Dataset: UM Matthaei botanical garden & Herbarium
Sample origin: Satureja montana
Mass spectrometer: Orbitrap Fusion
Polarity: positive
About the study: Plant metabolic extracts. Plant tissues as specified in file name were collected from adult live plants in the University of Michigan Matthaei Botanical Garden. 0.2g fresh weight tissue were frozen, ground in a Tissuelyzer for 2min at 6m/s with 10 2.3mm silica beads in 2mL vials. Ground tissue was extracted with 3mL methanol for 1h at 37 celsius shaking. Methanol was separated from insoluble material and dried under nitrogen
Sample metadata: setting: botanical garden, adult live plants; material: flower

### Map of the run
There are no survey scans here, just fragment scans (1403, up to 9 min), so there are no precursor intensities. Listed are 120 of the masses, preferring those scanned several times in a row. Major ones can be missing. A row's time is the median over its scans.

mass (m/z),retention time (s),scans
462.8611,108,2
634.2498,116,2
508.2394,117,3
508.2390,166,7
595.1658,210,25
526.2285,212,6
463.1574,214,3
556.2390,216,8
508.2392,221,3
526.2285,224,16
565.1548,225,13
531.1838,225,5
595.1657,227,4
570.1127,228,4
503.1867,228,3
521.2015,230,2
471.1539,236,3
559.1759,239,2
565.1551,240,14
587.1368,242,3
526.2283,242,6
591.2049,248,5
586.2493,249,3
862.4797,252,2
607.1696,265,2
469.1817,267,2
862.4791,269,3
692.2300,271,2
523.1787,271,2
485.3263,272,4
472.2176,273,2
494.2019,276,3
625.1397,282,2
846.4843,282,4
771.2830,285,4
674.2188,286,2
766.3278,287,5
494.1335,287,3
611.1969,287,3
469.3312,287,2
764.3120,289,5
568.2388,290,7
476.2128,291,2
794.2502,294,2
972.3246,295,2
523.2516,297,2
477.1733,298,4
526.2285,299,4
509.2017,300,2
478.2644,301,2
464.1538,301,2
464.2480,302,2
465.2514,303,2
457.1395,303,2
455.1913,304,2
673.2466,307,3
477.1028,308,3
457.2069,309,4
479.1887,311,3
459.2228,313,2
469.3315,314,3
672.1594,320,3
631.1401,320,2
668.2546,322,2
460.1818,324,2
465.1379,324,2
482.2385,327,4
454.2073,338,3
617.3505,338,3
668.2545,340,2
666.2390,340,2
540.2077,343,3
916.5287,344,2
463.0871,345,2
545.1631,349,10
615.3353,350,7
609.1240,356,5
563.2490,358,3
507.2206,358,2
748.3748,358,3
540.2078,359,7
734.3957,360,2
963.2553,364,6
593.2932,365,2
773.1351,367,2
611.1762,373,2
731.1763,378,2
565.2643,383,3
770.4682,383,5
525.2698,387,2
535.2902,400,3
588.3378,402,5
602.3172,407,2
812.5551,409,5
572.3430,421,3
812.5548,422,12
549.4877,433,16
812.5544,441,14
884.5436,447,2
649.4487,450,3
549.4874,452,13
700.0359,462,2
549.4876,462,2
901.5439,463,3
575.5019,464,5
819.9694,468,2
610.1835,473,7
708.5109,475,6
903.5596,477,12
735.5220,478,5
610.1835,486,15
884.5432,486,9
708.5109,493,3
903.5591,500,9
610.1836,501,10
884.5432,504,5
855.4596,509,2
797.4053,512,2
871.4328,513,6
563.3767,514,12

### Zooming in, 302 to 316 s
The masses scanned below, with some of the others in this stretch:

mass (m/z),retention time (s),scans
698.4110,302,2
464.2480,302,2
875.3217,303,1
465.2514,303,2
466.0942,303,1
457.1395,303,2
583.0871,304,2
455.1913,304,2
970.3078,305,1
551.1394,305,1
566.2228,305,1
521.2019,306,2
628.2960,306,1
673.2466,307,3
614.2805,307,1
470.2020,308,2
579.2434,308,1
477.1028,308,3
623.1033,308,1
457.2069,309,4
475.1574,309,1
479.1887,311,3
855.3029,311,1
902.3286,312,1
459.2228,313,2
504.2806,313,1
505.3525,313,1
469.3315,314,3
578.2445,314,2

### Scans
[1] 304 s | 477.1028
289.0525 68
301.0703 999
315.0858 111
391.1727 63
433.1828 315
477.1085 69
Tentative composition C22H21O12+. Confidence 0.74.
Peaks:
- m/z 301.0703 C16H13O6+
- m/z 315.0858 C17H15O6+
Ranked candidates for C22H20O12 [M+H]+:
- 6-O-Methylscutellarin, COc1c(OC2OC(C(=O)O)C(O)C(O)C2O)cc2oc(-c3ccc(O)cc3)cc(=O)c2c1O, p=0.20
- Diosmetin 7-glucuronide, COc1ccc(-c2cc(=O)c3c(O)cc(OC4OC(C(=O)O)C(O)C(O)C4O)cc3o2)cc1O, p=0.05
- Chrysoeriol glucuronide, COc1cc(-c2cc(=O)c3c(O)cc(OC4OC(C(=O)O)C(O)C(O)C4O)cc3o2)ccc1O, p=0.05
- COc1ccc(-c2cc(=O)c3c(O)cc(O)cc3o2)cc1OC1OC(C(=O)O)C(O)C(O)C1O, p=0.04
- other, p=0.66

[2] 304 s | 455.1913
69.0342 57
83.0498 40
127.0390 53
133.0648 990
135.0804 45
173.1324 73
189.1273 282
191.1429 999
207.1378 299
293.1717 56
Tentative composition C22H31O10+. Confidence 0.51.
Peaks:
- m/z 69.0342 C4H5O+
- m/z 83.0498 C5H7O+
- m/z 127.0390 C6H7O3+
- m/z 133.0648 C9H9O+
- m/z 135.0804 C9H11O+
- m/z 173.1324 C13H17+
- m/z 189.1273 C13H17O+
- m/z 191.1429 C13H19O+
- m/z 207.1378 C13H19O2+

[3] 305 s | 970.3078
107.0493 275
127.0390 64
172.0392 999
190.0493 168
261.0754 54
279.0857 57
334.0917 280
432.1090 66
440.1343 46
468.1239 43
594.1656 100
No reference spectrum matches. Formula: undetermined. Fragments with one fitting formula: 127.0390 C6H7O3+, 107.0493 C7H7O+.

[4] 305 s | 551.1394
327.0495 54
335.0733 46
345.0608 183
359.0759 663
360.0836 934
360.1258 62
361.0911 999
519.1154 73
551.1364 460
Ion C25H27O14+, likely [M+H]+ of C25H26O14; structure open. Confidence 0.96. Likely class: Flavonoids.
Peaks:
- m/z 327.0495 C17H11O7+
- m/z 345.0608 C17H13O8+
- m/z 359.0759 C18H15O8+
- m/z 360.0836 C18H16O8+•
- m/z 361.0911 C18H17O8+
- m/z 519.1154 C24H23O13+
- m/z 551.1364 C25H27O14+ precursor

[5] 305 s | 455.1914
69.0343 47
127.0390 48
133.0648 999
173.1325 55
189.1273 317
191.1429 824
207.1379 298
Tentative composition C22H31O10+. Confidence 0.51.
Peaks:
- m/z 69.0343 C4H5O+
- m/z 127.0390 C6H7O3+
- m/z 133.0648 C9H9O+
- m/z 173.1325 C13H17+
- m/z 189.1273 C13H17O+
- m/z 191.1429 C13H19O+
- m/z 207.1379 C13H19O2+

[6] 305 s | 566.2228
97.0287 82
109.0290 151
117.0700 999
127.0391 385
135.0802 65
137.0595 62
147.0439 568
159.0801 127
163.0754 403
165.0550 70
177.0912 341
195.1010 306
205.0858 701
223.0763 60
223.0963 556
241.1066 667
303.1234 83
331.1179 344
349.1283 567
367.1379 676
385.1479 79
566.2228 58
Ion C27H36NO12+, likely [M+NH4]+ of C27H32O12; structure open. Confidence 0.99.
Peaks:
- m/z 97.0287 C5H5O2+
- m/z 109.0290 C6H5O2+
- m/z 117.0700 C9H9+
- m/z 127.0391 C6H7O3+
- m/z 135.0802 C9H11O+
- m/z 137.0595 C8H9O2+
- m/z 147.0439 C9H7O2+
- m/z 159.0801 C11H11O+
- m/z 163.0754 C10H11O2+
- m/z 165.0550 C9H9O3+
- m/z 177.0912 C11H13O2+
- m/z 195.1010 C11H15O3+
- m/z 205.0858 C12H13O3+
- m/z 223.0763 C15H11O2+
- m/z 223.0963 C12H15O4+
- m/z 241.1066 C12H17O5+
- m/z 303.1234 C17H19O5+
- m/z 331.1179 C18H19O6+
- m/z 349.1283 C18H21O7+
- m/z 367.1379 C18H23O8+
- m/z 385.1479 C18H25O9+
- m/z 566.2228 C27H36NO12+ precursor

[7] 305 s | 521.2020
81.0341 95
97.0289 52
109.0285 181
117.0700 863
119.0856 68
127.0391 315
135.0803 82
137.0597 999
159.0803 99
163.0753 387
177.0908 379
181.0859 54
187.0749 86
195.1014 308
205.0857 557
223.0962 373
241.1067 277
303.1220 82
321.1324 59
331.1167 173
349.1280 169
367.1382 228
Composition C26H33O11+; not identified further. Confidence 0.98.
Peaks:
- m/z 81.0341 C5H5O+
- m/z 97.0289 C5H5O2+
- m/z 109.0285 C6H5O2+
- m/z 117.0700 C9H9+
- m/z 119.0856 C9H11+
- m/z 127.0391 C6H7O3+
- m/z 135.0803 C9H11O+
- m/z 137.0597 C8H9O2+
- m/z 159.0803 C11H11O+
- m/z 163.0753 C10H11O2+
- m/z 177.0908 C11H13O2+
- m/z 181.0859 C10H13O3+
- m/z 187.0749 C12H11O2+
- m/z 195.1014 C11H15O3+
- m/z 205.0857 C12H13O3+
- m/z 223.0962 C12H15O4+
- m/z 241.1067 C12H17O5+
- m/z 303.1220 C17H19O5+
- m/z 321.1324 C17H21O6+
- m/z 331.1167 C18H19O6+
- m/z 349.1280 C18H21O7+
- m/z 367.1382 C18H23O8+

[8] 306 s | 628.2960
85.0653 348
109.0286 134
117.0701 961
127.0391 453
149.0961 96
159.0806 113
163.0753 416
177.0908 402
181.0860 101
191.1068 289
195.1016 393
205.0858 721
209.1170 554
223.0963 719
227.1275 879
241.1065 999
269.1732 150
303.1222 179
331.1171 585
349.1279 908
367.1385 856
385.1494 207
Ion C30H46NO13+, likely [M+NH4]+ of C30H42O13; structure open. Confidence 0.99.
Peaks:
- m/z 85.0653 C5H9O+
- m/z 109.0286 C6H5O2+
- m/z 117.0701 C9H9+
- m/z 127.0391 C6H7O3+
- m/z 149.0961 C10H13O+
- m/z 159.0806 C11H11O+
- m/z 163.0753 C10H11O2+
- m/z 177.0908 C11H13O2+
- m/z 181.0860 C10H13O3+
- m/z 191.1068 C12H15O2+
- m/z 195.1016 C11H15O3+
- m/z 205.0858 C12H13O3+
- m/z 209.1170 C12H17O3+
- m/z 223.0963 C12H15O4+
- m/z 227.1275 C12H19O4+
- m/z 241.1065 C12H17O5+
- m/z 269.1732 C15H25O4+
- m/z 303.1222 C17H19O5+
- m/z 331.1171 C18H19O6+
- m/z 349.1279 C18H21O7+
- m/z 367.1385 C18H23O8+
- m/z 385.1494 C18H25O9+

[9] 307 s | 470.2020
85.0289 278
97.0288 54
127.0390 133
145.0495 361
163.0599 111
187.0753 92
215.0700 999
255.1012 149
Ion C22H32NO10+, likely [M+NH4]+ of C22H28O10; structure open. Confidence 0.87.
Peaks:
- m/z 85.0289 C4H5O2+
- m/z 97.0288 C5H5O2+
- m/z 127.0390 C6H7O3+
- m/z 145.0495 C6H9O4+
- m/z 163.0599 C6H11O5+
- m/z 187.0753 C12H11O2+
- m/z 215.0700 C13H11O3+
- m/z 255.1012 C16H15O3+

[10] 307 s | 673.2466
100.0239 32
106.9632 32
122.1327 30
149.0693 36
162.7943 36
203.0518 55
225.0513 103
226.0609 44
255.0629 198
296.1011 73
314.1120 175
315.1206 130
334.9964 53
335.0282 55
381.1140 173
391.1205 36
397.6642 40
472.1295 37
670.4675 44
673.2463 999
Ion C32H42NaO14+, likely [M+Na]+ of C32H42O14; structure open. Confidence 0.93.
Peaks:
- m/z 203.0518 C6H12NaO6+
- m/z 225.0513 C12H10NaO3+
- m/z 226.0609 C12H11NaO3+•
- m/z 255.0629 C13H12NaO4+
- m/z 296.1011 C16H17NaO4+•
- m/z 314.1120 C16H19NaO5+•
- m/z 315.1206 C16H20NaO5+
- m/z 381.1140 C16H22NaO9+
- m/z 391.1205 C14H24NaO11+
- m/z 673.2463 C32H42NaO14+ precursor

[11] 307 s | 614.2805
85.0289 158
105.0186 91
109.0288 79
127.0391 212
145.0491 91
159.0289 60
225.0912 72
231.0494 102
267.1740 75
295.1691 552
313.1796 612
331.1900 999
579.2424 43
Ion C29H44NO13+, likely [M+NH4]+ of C29H40O13; structure open. Confidence 0.96.
Peaks:
- m/z 85.0289 C4H5O2+
- m/z 105.0186 C3H5O4+
- m/z 109.0288 C6H5O2+
- m/z 127.0391 C6H7O3+
- m/z 145.0491 C6H9O4+
- m/z 159.0289 C6H7O5+
- m/z 225.0912 C15H13O2+
- m/z 231.0494 C9H11O7+
- m/z 267.1740 C19H23O+
- m/z 295.1691 C20H23O2+
- m/z 313.1796 C20H25O3+
- m/z 331.1900 C20H27O4+
- m/z 579.2424 C29H39O12+

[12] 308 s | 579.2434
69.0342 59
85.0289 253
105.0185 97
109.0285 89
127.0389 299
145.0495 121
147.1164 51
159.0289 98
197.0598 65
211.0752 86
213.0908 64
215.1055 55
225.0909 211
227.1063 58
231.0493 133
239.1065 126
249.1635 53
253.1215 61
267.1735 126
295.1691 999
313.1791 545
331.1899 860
Appears at about the same time as scan 11, and together they fit one molecule, C29H40O13, as [M+NH4]+ there and [M+H-H2O]+ here. That would make the ion C29H39O12+.
Peaks:
- m/z 69.0342 C4H5O+
- m/z 85.0289 C4H5O2+
- m/z 105.0185 C3H5O4+
- m/z 109.0285 C6H5O2+
- m/z 127.0389 C6H7O3+
- m/z 145.0495 C6H9O4+
- m/z 147.1164 C11H15+
- m/z 159.0289 C6H7O5+
- m/z 197.0598 C13H9O2+
- m/z 211.0752 C14H11O2+
- m/z 213.0908 C14H13O2+
- m/z 215.1055 C14H15O2+
- m/z 225.0909 C15H13O2+
- m/z 227.1063 C15H15O2+
- m/z 231.0493 C9H11O7+
- m/z 239.1065 C16H15O2+
- m/z 249.1635 C19H21+
- m/z 253.1215 C17H17O2+
- m/z 267.1735 C19H23O+
- m/z 295.1691 C20H23O2+
- m/z 313.1791 C20H25O3+
- m/z 331.1899 C20H27O4+

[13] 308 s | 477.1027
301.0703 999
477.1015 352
Tentatively 6-O-Methylscutellarin, COc1c(OC2OC(C(=O)O)C(O)C(O)C2O)cc2oc(-c3ccc(O)cc3)cc(=O)c2c1O or a related isomer (C22H20O12, [M+H]+). Confidence 0.63. Likely class: Flavonoids.
Peaks:
- m/z 301.0703 C16H13O6+
- m/z 477.1015 C22H21O12+ precursor
Ranked candidates for C22H20O12 [M+H]+:
- 6-O-Methylscutellarin, COc1c(OC2OC(C(=O)O)C(O)C(O)C2O)cc2oc(-c3ccc(O)cc3)cc(=O)c2c1O, p=0.28
- Diosmetin 7-glucuronide, COc1ccc(-c2cc(=O)c3c(O)cc(OC4OC(C(=O)O)C(O)C(O)C4O)cc3o2)cc1O, p=0.04
- Cc1c(OC2OC(C(=O)O)C(O)C(O)C2O)c(O)c(O)c2c(=O)cc(-c3ccc(O)cc3)oc12, p=0.04
- Chrysoeriol glucuronide, COc1cc(-c2cc(=O)c3c(O)cc(OC4OC(C(=O)O)C(O)C(O)C4O)cc3o2)ccc1O, p=0.03
- Cc1c(-c2ccc(O)cc2)oc2cc(OC3OC(C(=O)O)C(O)C(O)C3O)c(O)c(O)c2c1=O, p=0.03
- other, p=0.58

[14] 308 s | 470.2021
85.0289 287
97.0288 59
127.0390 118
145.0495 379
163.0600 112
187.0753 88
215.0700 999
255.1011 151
Ion C22H32NO10+, likely [M+NH4]+ of C22H28O10; structure open. Confidence 0.87.
Peaks:
- m/z 85.0289 C4H5O2+
- m/z 97.0288 C5H5O2+
- m/z 127.0390 C6H7O3+
- m/z 145.0495 C6H9O4+
- m/z 163.0600 C6H11O5+
- m/z 187.0753 C12H11O2+
- m/z 215.0700 C13H11O3+
- m/z 255.1011 C16H15O3+

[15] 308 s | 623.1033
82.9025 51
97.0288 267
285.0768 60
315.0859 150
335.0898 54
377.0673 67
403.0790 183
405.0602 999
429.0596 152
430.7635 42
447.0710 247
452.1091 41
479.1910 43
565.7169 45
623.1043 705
Tentative composition C30H23O15+. Confidence 0.56.
Peaks:
- m/z 97.0288 C5H5O2+
- m/z 285.0768 C16H13O5+
- m/z 315.0859 C17H15O6+
- m/z 335.0898 C20H15O5+
- m/z 377.0673 C21H13O7+
- m/z 403.0790 C23H15O7+
- m/z 405.0602 C22H13O8+
- m/z 429.0596 C24H13O8+
- m/z 447.0710 C24H15O9+
- m/z 623.1043 C30H23O15+ precursor

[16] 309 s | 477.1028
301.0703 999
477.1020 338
Tentative composition C22H21O12+. Confidence 0.90. Likely class: Flavonoids.
Peaks:
- m/z 301.0703 C16H13O6+
- m/z 477.1020 C22H21O12+ precursor

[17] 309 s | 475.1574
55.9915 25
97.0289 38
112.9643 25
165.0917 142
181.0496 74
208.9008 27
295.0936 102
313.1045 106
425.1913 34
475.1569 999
Appears at about the same time as scan 9, and together they fit one molecule, C22H28O10, as [M+NH4]+ there and [M+Na]+ here. The ion is then C22H28NaO10+.
Peaks:
- m/z 97.0289 C5H5O2+
- m/z 165.0917 C10H13O2+
- m/z 181.0496 C9H9O4+
- m/z 295.0936 C16H16NaO4+
- m/z 313.1045 C16H18NaO5+
- m/z 475.1569 C22H28NaO10+ precursor

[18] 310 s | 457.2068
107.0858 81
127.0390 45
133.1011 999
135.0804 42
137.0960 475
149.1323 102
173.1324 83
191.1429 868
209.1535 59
Composition C22H33O10+; not identified further. Confidence 1.00.
Peaks:
- m/z 107.0858 C8H11+
- m/z 127.0390 C6H7O3+
- m/z 133.1011 C10H13+
- m/z 135.0804 C9H11O+
- m/z 137.0960 C9H13O+
- m/z 149.1323 C11H17+
- m/z 173.1324 C13H17+
- m/z 191.1429 C13H19O+
- m/z 209.1535 C13H21O2+

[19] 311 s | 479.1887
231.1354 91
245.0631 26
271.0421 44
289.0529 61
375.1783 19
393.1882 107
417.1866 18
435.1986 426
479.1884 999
Ion C22H32NaO10+, likely [M+Na]+ of C22H32O10; structure open. Confidence 0.97.
Peaks:
- m/z 231.1354 C13H20NaO2+
- m/z 245.0631 C8H14NaO7+
- m/z 271.0421 C9H12NaO8+
- m/z 289.0529 C9H14NaO9+
- m/z 393.1882 C19H30NaO7+
- m/z 417.1866 C21H30NaO7+
- m/z 435.1986 C21H32NaO8+
- m/z 479.1884 C22H32NaO10+ precursor
Ranked candidates for C22H32O10 [M+Na]+:
- CC1=CC(=O)CC(C)(C)C1C=CC(C)OC1OC(COC(=O)CC(=O)O)C(O)C(O)C1O (in silico), p=0.16
- other, p=0.84

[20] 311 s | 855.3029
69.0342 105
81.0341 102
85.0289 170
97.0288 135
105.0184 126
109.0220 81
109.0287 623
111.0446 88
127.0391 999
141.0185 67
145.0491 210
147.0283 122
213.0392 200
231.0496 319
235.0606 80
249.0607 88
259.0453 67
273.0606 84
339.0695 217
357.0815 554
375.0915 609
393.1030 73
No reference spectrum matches. Formula: undetermined. Fragments with one fitting formula: 141.0185 C6H5O4+, 127.0391 C6H7O3+, 111.0446 C6H7O2+, 109.0287 C6H5O2+, 105.0184 C3H5O4+, 97.0288 C5H5O2+, 85.0289 C4H5O2+, 81.0341 C5H5O+, 69.0342 C4H5O+.

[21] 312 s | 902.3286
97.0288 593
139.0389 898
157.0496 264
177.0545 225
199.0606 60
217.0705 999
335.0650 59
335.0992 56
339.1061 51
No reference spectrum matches. Formula: undetermined. Fragments with one fitting formula: 139.0389 C7H7O3+, 97.0288 C5H5O2+.

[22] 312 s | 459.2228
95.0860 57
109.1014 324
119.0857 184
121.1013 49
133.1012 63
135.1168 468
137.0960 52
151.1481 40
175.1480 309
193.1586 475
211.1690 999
Tentatively CC1=CC(=O)CC(C)(C)C1CCC(C)OC1OC(COC(=O)CC(=O)O)C(O)C(O)C1O or a related isomer (C22H34O10, [M+H]+). Confidence 0.70.
Peaks:
- m/z 95.0860 C7H11+
- m/z 109.1014 C8H13+
- m/z 119.0857 C9H11+
- m/z 121.1013 C9H13+
- m/z 133.1012 C10H13+
- m/z 135.1168 C10H15+
- m/z 137.0960 C9H13O+
- m/z 151.1481 C11H19+
- m/z 175.1480 C13H19+
- m/z 193.1586 C13H21O+
- m/z 211.1690 C13H23O2+

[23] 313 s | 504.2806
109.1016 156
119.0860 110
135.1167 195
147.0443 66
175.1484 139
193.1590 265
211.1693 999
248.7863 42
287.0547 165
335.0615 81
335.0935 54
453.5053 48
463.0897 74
Ion C24H42NO10+, likely [M+NH4]+ of C24H38O10; structure open. Confidence 0.95.
Peaks:
- m/z 109.1016 C8H13+
- m/z 119.0860 C9H11+
- m/z 135.1167 C10H15+
- m/z 147.0443 C9H7O2+
- m/z 175.1484 C13H19+
- m/z 193.1590 C13H21O+
- m/z 211.1693 C13H23O2+

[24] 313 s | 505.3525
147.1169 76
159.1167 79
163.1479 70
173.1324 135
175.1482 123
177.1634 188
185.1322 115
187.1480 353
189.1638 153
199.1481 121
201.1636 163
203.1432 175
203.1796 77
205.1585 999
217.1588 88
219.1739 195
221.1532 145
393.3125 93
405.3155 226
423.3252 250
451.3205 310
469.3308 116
Ion C30H49O6+, likely [M+H]+ of C30H48O6; structure open. Confidence 0.99.
Peaks:
- m/z 147.1169 C11H15+
- m/z 159.1167 C12H15+
- m/z 163.1479 C12H19+
- m/z 173.1324 C13H17+
- m/z 175.1482 C13H19+
- m/z 177.1634 C13H21+
- m/z 185.1322 C14H17+
- m/z 187.1480 C14H19+
- m/z 189.1638 C14H21+
- m/z 199.1481 C15H19+
- m/z 201.1636 C15H21+
- m/z 203.1432 C14H19O+
- m/z 203.1796 C15H23+
- m/z 205.1585 C14H21O+
- m/z 217.1588 C15H21O+
- m/z 219.1739 C15H23O+
- m/z 221.1532 C14H21O2+
- m/z 405.3155 C29H41O+
- m/z 423.3252 C29H43O2+
- m/z 451.3205 C30H43O3+
- m/z 469.3308 C30H45O4+
Ranked candidates for C30H48O6 [M+H]+:
- Myrianthic acid, CC1CCC2(C(=O)O)CCC3(C)C(=CCC4C5(C)CC(O)C(O)C(C)(CO)C5CCC43C)C2C1(C)O, p=0.15
- Arjungenin, CC1(C)CCC2(C(=O)O)CCC3(C)C(=CCC4C5(C)CC(O)C(O)C(C)(CO)C5CCC43C)C2C1O, p=0.10
- 1,2,3,19-Tetrahydroxyurs-12-en-28-oic acid, CC1CCC2(C(=O)O)CCC3(C)C(=CCC4C5(C)C(O)C(O)C(O)C(C)(C)C5CCC43C)C2C1(C)O, p=0.04
- other, p=0.71

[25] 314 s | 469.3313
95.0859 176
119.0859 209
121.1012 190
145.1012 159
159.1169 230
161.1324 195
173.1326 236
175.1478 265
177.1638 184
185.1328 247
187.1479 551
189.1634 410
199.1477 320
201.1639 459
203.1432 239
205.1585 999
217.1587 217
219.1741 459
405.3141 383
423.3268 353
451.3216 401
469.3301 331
Appears at about the same time as scan 24, and the two masses fit one molecule, C30H48O6, as [M+H]+ there and [M+H-2H2O]+ here. The ion is then C30H45O4+.
Peaks:
- m/z 95.0859 C7H11+
- m/z 119.0859 C9H11+
- m/z 121.1012 C9H13+
- m/z 145.1012 C11H13+
- m/z 159.1169 C12H15+
- m/z 161.1324 C12H17+
- m/z 173.1326 C13H17+
- m/z 175.1478 C13H19+
- m/z 177.1638 C13H21+
- m/z 185.1328 C14H17+
- m/z 187.1479 C14H19+
- m/z 189.1634 C14H21+
- m/z 199.1477 C15H19+
- m/z 201.1639 C15H21+
- m/z 203.1432 C14H19O+
- m/z 205.1585 C14H21O+
- m/z 217.1587 C15H21O+
- m/z 219.1741 C15H23O+
- m/z 405.3141 C29H41O+
- m/z 451.3216 C30H43O3+
- m/z 469.3301 C30H45O4+ precursor

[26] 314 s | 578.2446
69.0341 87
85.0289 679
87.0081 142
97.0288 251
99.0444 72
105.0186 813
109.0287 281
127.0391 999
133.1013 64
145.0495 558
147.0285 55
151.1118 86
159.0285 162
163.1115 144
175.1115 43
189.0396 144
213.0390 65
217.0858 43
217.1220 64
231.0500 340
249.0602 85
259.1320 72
Ion C25H40NO14+, likely [M+NH4]+ of C25H36O14; structure open. Confidence 0.99.
Peaks:
- m/z 69.0341 C4H5O+
- m/z 85.0289 C4H5O2+
- m/z 87.0081 C3H3O3+
- m/z 97.0288 C5H5O2+
- m/z 99.0444 C5H7O2+
- m/z 105.0186 C3H5O4+
- m/z 109.0287 C6H5O2+
- m/z 127.0391 C6H7O3+
- m/z 133.1013 C10H13+
- m/z 145.0495 C6H9O4+
- m/z 147.0285 C5H7O5+
- m/z 151.1118 C10H15O+
- m/z 159.0285 C6H7O5+
- m/z 163.1115 C11H15O+
- m/z 175.1115 C12H15O+
- m/z 189.0396 C7H9O6+
- m/z 213.0390 C9H9O6+
- m/z 217.0858 C13H13O3+
- m/z 217.1220 C14H17O2+
- m/z 231.0500 C9H11O7+
- m/z 249.0602 C9H13O8+
- m/z 259.1320 C16H19O3+

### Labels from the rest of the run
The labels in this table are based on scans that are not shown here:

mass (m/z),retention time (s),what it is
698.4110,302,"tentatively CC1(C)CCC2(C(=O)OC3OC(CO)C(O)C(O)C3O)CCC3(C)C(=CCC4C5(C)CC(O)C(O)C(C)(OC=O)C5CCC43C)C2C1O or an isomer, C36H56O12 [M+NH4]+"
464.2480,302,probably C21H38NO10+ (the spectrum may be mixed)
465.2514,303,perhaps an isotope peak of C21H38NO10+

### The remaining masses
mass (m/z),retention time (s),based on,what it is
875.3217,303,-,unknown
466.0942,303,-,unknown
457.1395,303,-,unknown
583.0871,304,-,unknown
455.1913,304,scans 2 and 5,tentatively C22H31O10+
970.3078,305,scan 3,unknown
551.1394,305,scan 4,probably C25H26O14 [M+H]+
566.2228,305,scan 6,probably C27H32O12 [M+NH4]+
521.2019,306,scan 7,C26H33O11+
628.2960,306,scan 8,probably C30H42O13 [M+NH4]+
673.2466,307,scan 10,probably C32H42O14 [M+Na]+
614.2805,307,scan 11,probably C29H40O13 [M+NH4]+
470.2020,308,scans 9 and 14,probably C22H28O10 [M+NH4]+
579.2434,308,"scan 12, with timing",probably [M+H-H2O]+ of the molecule that gives 614.2805 (C29H40O13)
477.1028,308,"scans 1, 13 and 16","tentatively 6-O-Methylscutellarin or an isomer, C22H20O12 [M+H]+"
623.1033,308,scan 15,tentatively C30H23O15+
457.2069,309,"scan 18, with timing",probably [M+H]+ of the molecule that gives 479.1887 (C22H32O10)
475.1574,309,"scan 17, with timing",probably [M+Na]+ of the molecule that gives 470.2020 (C22H28O10)
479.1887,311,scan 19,probably C22H32O10 [M+Na]+
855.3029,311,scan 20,unknown
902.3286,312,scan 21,unknown
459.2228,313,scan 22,"tentatively CC1=CC(=O)CC(C)(C)C1CCC(C)OC1OC(COC(=O)CC(=O)O)C(O)C(O)C1O or an isomer, C22H34O10 [M+H]+"
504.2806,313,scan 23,probably C24H38O10 [M+NH4]+
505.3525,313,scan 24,probably C30H48O6 [M+H]+
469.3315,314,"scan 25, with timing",probably [M+H-2H2O]+ of the molecule that gives 505.3525 (C30H48O6)
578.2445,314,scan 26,probably C25H36O14 [M+NH4]+

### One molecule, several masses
- At 307 s, 2 masses probably come from one molecule, C29H40O13: 614.2805 [M+NH4]+ and 579.2434 [M+H-H2O]+.
- At 308 s, 2 masses probably come from one molecule, C22H28O10: 470.2020 [M+NH4]+ and 475.1574 [M+Na]+.
- At 311 s, 2 masses probably come from one molecule, C22H32O10: 479.1887 [M+Na]+ and 457.2069 [M+H]+.
- At 313 s, 2 masses probably come from one molecule, C30H48O6: 505.3525 [M+H]+ and 469.3315 [M+H-2H2O]+.